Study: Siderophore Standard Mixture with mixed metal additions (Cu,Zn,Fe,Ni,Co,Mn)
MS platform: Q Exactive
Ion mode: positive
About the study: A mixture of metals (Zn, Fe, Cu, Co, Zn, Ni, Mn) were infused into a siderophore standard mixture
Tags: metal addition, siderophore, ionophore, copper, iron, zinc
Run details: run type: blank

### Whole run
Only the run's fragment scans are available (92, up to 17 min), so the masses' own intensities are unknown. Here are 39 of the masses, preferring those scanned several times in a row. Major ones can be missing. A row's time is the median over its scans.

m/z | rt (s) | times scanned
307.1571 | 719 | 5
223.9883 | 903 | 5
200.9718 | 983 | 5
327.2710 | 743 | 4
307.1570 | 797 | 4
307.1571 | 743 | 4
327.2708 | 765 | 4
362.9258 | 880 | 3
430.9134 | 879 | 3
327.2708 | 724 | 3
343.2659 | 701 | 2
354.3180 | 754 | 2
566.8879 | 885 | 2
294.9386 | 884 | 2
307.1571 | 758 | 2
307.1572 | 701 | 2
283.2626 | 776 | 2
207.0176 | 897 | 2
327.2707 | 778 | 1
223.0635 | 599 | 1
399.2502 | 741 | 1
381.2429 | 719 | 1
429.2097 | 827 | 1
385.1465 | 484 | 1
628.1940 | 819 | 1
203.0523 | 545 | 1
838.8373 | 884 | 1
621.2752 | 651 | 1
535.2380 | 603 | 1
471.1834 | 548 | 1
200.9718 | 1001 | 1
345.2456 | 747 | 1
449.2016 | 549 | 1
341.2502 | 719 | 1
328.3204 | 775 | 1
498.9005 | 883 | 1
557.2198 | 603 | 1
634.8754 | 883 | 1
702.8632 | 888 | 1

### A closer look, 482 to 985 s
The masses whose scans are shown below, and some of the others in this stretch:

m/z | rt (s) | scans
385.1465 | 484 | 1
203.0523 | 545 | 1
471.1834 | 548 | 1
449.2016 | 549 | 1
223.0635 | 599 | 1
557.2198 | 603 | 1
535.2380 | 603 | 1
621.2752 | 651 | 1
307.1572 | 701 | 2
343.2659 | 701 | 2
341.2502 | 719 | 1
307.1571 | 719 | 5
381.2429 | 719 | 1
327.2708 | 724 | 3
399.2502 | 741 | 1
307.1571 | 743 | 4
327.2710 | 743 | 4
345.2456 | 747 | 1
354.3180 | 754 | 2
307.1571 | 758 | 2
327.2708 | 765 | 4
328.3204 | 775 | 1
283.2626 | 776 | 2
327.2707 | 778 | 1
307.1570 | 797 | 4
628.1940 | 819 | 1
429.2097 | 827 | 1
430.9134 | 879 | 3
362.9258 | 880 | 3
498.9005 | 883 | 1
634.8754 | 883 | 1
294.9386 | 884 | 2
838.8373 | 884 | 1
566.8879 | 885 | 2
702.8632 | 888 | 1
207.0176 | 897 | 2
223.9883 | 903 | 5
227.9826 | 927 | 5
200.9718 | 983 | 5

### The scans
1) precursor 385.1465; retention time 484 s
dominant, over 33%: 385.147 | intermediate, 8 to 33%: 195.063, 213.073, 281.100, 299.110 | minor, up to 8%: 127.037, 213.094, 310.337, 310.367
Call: [M+Na]+ of C16H26O9, probably CC(O)CC(=O)OC(C)CC(=O)OC(C)CC(=O)OC(C)CC(=O)O. Class: Carboxylic acids and derivatives.
Candidates for C16H26O9 [M+Na]+, with the chance of each:
CC(O)CC(=O)OC(C)CC(=O)OC(C)CC(=O)OC(C)CC(=O)O: 0.78
none of these: 0.22
Peak assignments:
385.147: C16H26NaO9+ (precursor)
299.110: C12H20NaO7+
281.100: C12H18NaO6+
213.073: C8H14NaO5+
195.063: C8H12NaO4+
127.037: C4H8NaO3+

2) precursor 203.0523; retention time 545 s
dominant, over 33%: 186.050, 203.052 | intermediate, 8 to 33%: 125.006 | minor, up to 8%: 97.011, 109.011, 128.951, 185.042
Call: [M+H]+ of C12H10OS; best candidate, uncertain: Diphenylsulfoxide, [O-][S+](c1ccccc1)c1ccccc1. Class: Benzene and substituted derivatives.
Candidates for C12H10OS [M+H]+, with the chance of each:
Diphenylsulfoxide, [O-][S+](c1ccccc1)c1ccccc1: 0.66
none of these: 0.34
Peak assignments:
203.052: C12H11OS+ (precursor)
186.050: C12H10S+•
185.042: C12H9S+
125.006: C6H5OS+
109.011: C6H5S+
97.011: C5H5S+

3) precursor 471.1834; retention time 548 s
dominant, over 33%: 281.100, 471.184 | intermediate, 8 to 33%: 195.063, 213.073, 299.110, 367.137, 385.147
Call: [M+Na]+ of C20H32O11, probably CC(O)CC(=O)OC(C)CC(=O)OC(C)CC(=O)OC(C)CC(=O)OC(C)CC(=O)O. Class: Carboxylic acids and derivatives.
Candidates for C20H32O11 [M+Na]+, with the chance of each:
CC(O)CC(=O)OC(C)CC(=O)OC(C)CC(=O)OC(C)CC(=O)OC(C)CC(=O)O: 0.78
none of these: 0.22
Peak assignments:
471.184: C20H32NaO11+ (precursor)
385.147: C16H26NaO9+
367.137: C16H24NaO8+
299.110: C12H20NaO7+
281.100: C12H18NaO6+
213.073: C8H14NaO5+
195.063: C8H12NaO4+

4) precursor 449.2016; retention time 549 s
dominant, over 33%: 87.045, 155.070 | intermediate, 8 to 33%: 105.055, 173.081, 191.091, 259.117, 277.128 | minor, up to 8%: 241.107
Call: Elutes with scan 3, and together they fit one molecule, C20H32O11, as [M+Na]+ there and [M+H]+ here. [M+H]+ of C20H32O11; best candidate, uncertain: CC(O)CC(=O)OC(C)CC(=O)OC(C)CC(=O)OC(C)CC(=O)OC(C)CC(=O)O. Class: Carboxylic acids and derivatives.
Candidates, with the chance of each:
CC(O)CC(=O)OC(C)CC(=O)OC(C)CC(=O)OC(C)CC(=O)OC(C)CC(=O)O as [M+H]+: 0.52
CC(O)CC(=O)OC(C)CC(=O)OCC(OC(=O)CC(C)OC(=O)CC(C)O)C(O)CO as [M+H-H2O]+: 0.06
CC(O)CC(=O)OC(C)CC(=O)OCC(O)C(O)COC(=O)CC(C)OC(=O)CC(C)O as [M+H-H2O]+: 0.05
CC(O)CC(=O)OC(C)CC(=O)OC(CO)C(CO)OC(=O)CC(C)OC(=O)CC(C)O as [M+H-H2O]+: 0.05
CC(O)CC(=O)OCC(OC(=O)CC(C)O)C(COC(=O)CC(C)O)OC(=O)CC(C)O as [M+H-H2O]+: 0.04
none of these: 0.28
Peak assignments:
277.128: C12H21O7+
259.117: C12H19O6+
241.107: C12H17O5+
191.091: C8H15O5+
173.081: C8H13O4+
155.070: C8H11O3+
105.055: C4H9O3+
87.045: C4H7O2+

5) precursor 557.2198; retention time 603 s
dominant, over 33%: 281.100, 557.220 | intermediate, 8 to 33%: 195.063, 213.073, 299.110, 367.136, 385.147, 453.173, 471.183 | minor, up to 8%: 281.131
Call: [M+Na]+ of C24H38O13, probably CC(O)CC(=O)OC(C)CC(=O)OC(C)CC(=O)OC(C)CC(=O)OC(C)CC(=O)OC(C)CC(=O)O. Class: Carboxylic acids and derivatives.
Candidates for C24H38O13 [M+Na]+, with the chance of each:
CC(O)CC(=O)OC(C)CC(=O)OC(C)CC(=O)OC(C)CC(=O)OC(C)CC(=O)OC(C)CC(=O)O: 0.79
none of these: 0.21
Peak assignments:
557.220: C24H38NaO13+ (precursor)
471.183: C20H32NaO11+
453.173: C20H30NaO10+
385.147: C16H26NaO9+
367.136: C16H24NaO8+
299.110: C12H20NaO7+
281.100: C12H18NaO6+
213.073: C8H14NaO5+
195.063: C8H12NaO4+

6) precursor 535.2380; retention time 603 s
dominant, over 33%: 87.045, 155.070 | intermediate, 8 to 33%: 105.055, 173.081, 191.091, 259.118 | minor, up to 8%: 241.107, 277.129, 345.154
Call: Elutes with scan 5, and the two masses fit one molecule, C24H38O13, as [M+Na]+ there and [M+H]+ here. [M+H]+ of C24H38O13, probably CC(O)CC(=O)OC(C)CC(=O)OC(C)CC(=O)OC(C)CC(=O)OC(C)CC(=O)OC(C)CC(=O)O. Class: Carboxylic acids and derivatives.
Candidates for C24H38O13 [M+H]+, with the chance of each:
CC(O)CC(=O)OC(C)CC(=O)OC(C)CC(=O)OC(C)CC(=O)OC(C)CC(=O)OC(C)CC(=O)O: 0.72
none of these: 0.28
Peak assignments:
345.154: C16H25O8+
277.129: C12H21O7+
259.118: C12H19O6+
241.107: C12H17O5+
191.091: C8H15O5+
173.081: C8H13O4+
155.070: C8H11O3+
105.055: C4H9O3+
87.045: C4H7O2+

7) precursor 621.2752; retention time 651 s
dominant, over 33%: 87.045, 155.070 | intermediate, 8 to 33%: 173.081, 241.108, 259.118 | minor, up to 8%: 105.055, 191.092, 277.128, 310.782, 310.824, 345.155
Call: [M+H]+ of C28H44O15; best candidate, uncertain: CC(O)CC(=O)OC(C)CC(=O)OC(C)CC(=O)OC(C)CC(=O)OC(C)CC(=O)OC(C)CC(=O)OC(C)CC(=O)O. Class: Carboxylic acids and derivatives.
Candidates for C28H44O15 [M+H]+, with the chance of each:
CC(O)CC(=O)OC(C)CC(=O)OC(C)CC(=O)OC(C)CC(=O)OC(C)CC(=O)OC(C)CC(=O)OC(C)CC(=O)O: 0.65
none of these: 0.35
Peak assignments:
345.155: C16H25O8+
277.128: C12H21O7+
259.118: C12H19O6+
241.108: C12H17O5+
191.092: C8H15O5+
173.081: C8H13O4+
155.070: C8H11O3+
105.055: C4H9O3+
87.045: C4H7O2+

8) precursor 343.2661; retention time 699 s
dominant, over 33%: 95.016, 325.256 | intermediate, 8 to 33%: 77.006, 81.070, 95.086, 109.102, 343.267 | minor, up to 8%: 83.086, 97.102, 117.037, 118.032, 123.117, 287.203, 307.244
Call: C20H39O2S+; most likely C20H38O2S as [M+H]+. No structure assigned.
Candidates for C20H38O2S [M+H]+, with the chance of each:
CCCCCC=CCC=CCCCCCCCCS(=O)CCO (in silico): 0.18
none of these: 0.82
Peak assignments:
343.267: C20H39O2S+ (precursor)
325.256: C20H37OS+
287.203: C16H31O2S+
123.117: C9H15+
117.037: C5H9OS+
109.102: C8H13+
97.102: C7H13+
95.086: C7H11+
95.016: C2H7O2S+
83.086: C6H11+
81.070: C6H9+
77.006: C2H5OS+

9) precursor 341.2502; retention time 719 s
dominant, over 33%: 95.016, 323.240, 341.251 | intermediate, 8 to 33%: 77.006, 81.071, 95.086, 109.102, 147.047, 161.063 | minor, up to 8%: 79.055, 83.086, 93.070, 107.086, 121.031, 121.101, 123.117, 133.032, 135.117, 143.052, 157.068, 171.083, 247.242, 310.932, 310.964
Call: Precursor loses H2O to 323.240. Ranked ion formulas (unconfirmed): C20H37O2S+, score 0.35. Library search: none.

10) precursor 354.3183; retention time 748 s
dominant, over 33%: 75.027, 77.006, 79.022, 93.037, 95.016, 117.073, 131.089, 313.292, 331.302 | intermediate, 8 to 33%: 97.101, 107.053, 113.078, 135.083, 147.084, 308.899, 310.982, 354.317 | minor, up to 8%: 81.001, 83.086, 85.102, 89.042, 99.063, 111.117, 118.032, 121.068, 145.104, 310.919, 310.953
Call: Formula: undetermined. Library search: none.

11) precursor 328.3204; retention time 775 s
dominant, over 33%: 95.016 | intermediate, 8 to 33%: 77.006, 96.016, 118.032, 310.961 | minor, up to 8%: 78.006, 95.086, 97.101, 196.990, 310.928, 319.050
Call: Ion formula probably C20H42NO2+. Much of the strong signal is not assigned to this ion.

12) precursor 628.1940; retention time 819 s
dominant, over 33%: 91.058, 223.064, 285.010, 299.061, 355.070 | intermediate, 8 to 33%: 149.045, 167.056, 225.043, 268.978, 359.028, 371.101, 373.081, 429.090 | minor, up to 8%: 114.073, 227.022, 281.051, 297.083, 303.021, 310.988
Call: Reads as siloxane background ion.

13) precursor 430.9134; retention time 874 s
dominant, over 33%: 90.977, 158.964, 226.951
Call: Reads as salt cluster ion.

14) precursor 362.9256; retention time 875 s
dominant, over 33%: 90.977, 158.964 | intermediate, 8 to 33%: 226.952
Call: Reads as salt cluster ion.

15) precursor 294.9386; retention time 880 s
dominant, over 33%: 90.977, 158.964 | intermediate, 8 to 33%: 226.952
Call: Reads as salt cluster ion.

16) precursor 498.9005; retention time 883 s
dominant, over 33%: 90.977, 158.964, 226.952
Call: Reads as salt cluster ion.

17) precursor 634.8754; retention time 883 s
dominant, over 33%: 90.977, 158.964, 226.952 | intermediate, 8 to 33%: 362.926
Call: Reads as salt cluster ion.

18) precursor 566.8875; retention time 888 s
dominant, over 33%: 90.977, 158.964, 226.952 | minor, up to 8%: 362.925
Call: Reads as salt cluster ion.

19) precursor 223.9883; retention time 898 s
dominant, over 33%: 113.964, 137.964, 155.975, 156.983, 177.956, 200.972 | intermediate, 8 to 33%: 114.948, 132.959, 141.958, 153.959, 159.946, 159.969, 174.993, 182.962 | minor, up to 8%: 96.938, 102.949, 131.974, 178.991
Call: Reads as inorganic or metal-containing ion.

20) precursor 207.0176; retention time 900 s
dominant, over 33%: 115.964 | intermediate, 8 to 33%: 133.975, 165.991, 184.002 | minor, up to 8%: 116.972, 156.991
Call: Reads as inorganic or metal-containing ion.

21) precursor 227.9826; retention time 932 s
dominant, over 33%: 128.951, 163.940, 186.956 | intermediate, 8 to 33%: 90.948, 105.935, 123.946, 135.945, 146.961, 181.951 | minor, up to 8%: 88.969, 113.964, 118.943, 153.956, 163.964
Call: Reads as inorganic or metal-containing ion.

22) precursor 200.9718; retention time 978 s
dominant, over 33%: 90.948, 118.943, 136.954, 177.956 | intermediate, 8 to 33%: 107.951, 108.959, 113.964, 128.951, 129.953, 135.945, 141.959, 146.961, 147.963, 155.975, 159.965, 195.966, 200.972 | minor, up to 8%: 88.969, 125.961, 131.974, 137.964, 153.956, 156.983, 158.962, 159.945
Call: Reads as inorganic or metal-containing ion.

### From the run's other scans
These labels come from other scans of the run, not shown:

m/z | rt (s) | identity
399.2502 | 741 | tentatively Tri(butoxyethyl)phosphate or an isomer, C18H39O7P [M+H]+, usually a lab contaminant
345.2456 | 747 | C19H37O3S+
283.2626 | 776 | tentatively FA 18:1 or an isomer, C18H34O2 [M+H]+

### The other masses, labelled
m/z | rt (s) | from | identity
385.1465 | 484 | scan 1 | likely CC(O)CC(=O)OC(C)CC(=O)OC(C)CC(=O)OC(C)CC(=O)O, C16H26O9 [M+Na]+
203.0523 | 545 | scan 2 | tentatively Diphenylsulfoxide, C12H10OS [M+H]+, usually a lab contaminant
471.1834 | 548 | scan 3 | likely CC(O)CC(=O)OC(C)CC(=O)OC(C)CC(=O)OC(C)CC(=O)OC(C)CC(=O)O, C20H32O11 [M+Na]+
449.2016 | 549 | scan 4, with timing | probably [M+H]+ of the molecule that gives 471.1834 (C20H32O11)
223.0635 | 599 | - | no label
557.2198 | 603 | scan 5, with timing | probably [M+Na]+ of the molecule that gives 535.2380 (C24H38O13), usually a lab contaminant
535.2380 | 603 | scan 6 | likely CC(O)CC(=O)OC(C)CC(=O)OC(C)CC(=O)OC(C)CC(=O)OC(C)CC(=O)OC(C)CC(=O)O, C24H38O13 [M+H]+, usually a lab contaminant
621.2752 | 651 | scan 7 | tentatively CC(O)CC(=O)OC(C)CC(=O)OC(C)CC(=O)OC(C)CC(=O)OC(C)CC(=O)OC(C)CC(=O)OC(C)CC(=O)O, C28H44O15 [M+H]+, usually a lab contaminant
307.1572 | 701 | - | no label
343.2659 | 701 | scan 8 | probably C20H38O2S [M+H]+
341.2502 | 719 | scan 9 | no label
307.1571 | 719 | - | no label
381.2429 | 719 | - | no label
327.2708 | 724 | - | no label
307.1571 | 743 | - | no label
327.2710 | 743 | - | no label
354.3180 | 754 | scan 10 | no label
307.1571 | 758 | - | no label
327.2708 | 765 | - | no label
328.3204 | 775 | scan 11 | tentatively C20H42NO2+ (the spectrum may be mixed)
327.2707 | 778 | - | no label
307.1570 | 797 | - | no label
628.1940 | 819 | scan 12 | probably a siloxane background ion
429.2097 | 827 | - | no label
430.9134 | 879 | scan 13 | probably a salt cluster ion
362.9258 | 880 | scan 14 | probably a salt cluster ion
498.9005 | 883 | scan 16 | probably a salt cluster ion
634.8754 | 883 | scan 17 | probably a salt cluster ion
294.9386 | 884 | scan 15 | probably a salt cluster ion
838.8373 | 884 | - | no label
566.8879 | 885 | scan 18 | probably a salt cluster ion
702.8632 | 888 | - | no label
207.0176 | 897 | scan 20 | probably an inorganic or metal-containing ion
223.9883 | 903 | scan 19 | probably an inorganic or metal-containing ion
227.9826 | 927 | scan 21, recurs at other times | probably an inorganic or metal-containing ion (perhaps background, or a peak's tail)
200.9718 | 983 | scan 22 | probably an inorganic or metal-containing ion

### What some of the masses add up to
- At 548 s, 2 masses probably come from one molecule, likely CC(O)CC(=O)OC(C)CC(=O)OC(C)CC(=O)OC(C)CC(=O)OC(C)CC(=O)O (C20H32O11): 471.1834 [M+Na]+ and 449.2016 [M+H]+.
- At 603 s, 2 masses probably come from one molecule, likely CC(O)CC(=O)OC(C)CC(=O)OC(C)CC(=O)OC(C)CC(=O)OC(C)CC(=O)OC(C)CC(=O)O (C24H38O13), usually a lab contaminant: 535.2380 [M+H]+ and 557.2198 [M+Na]+.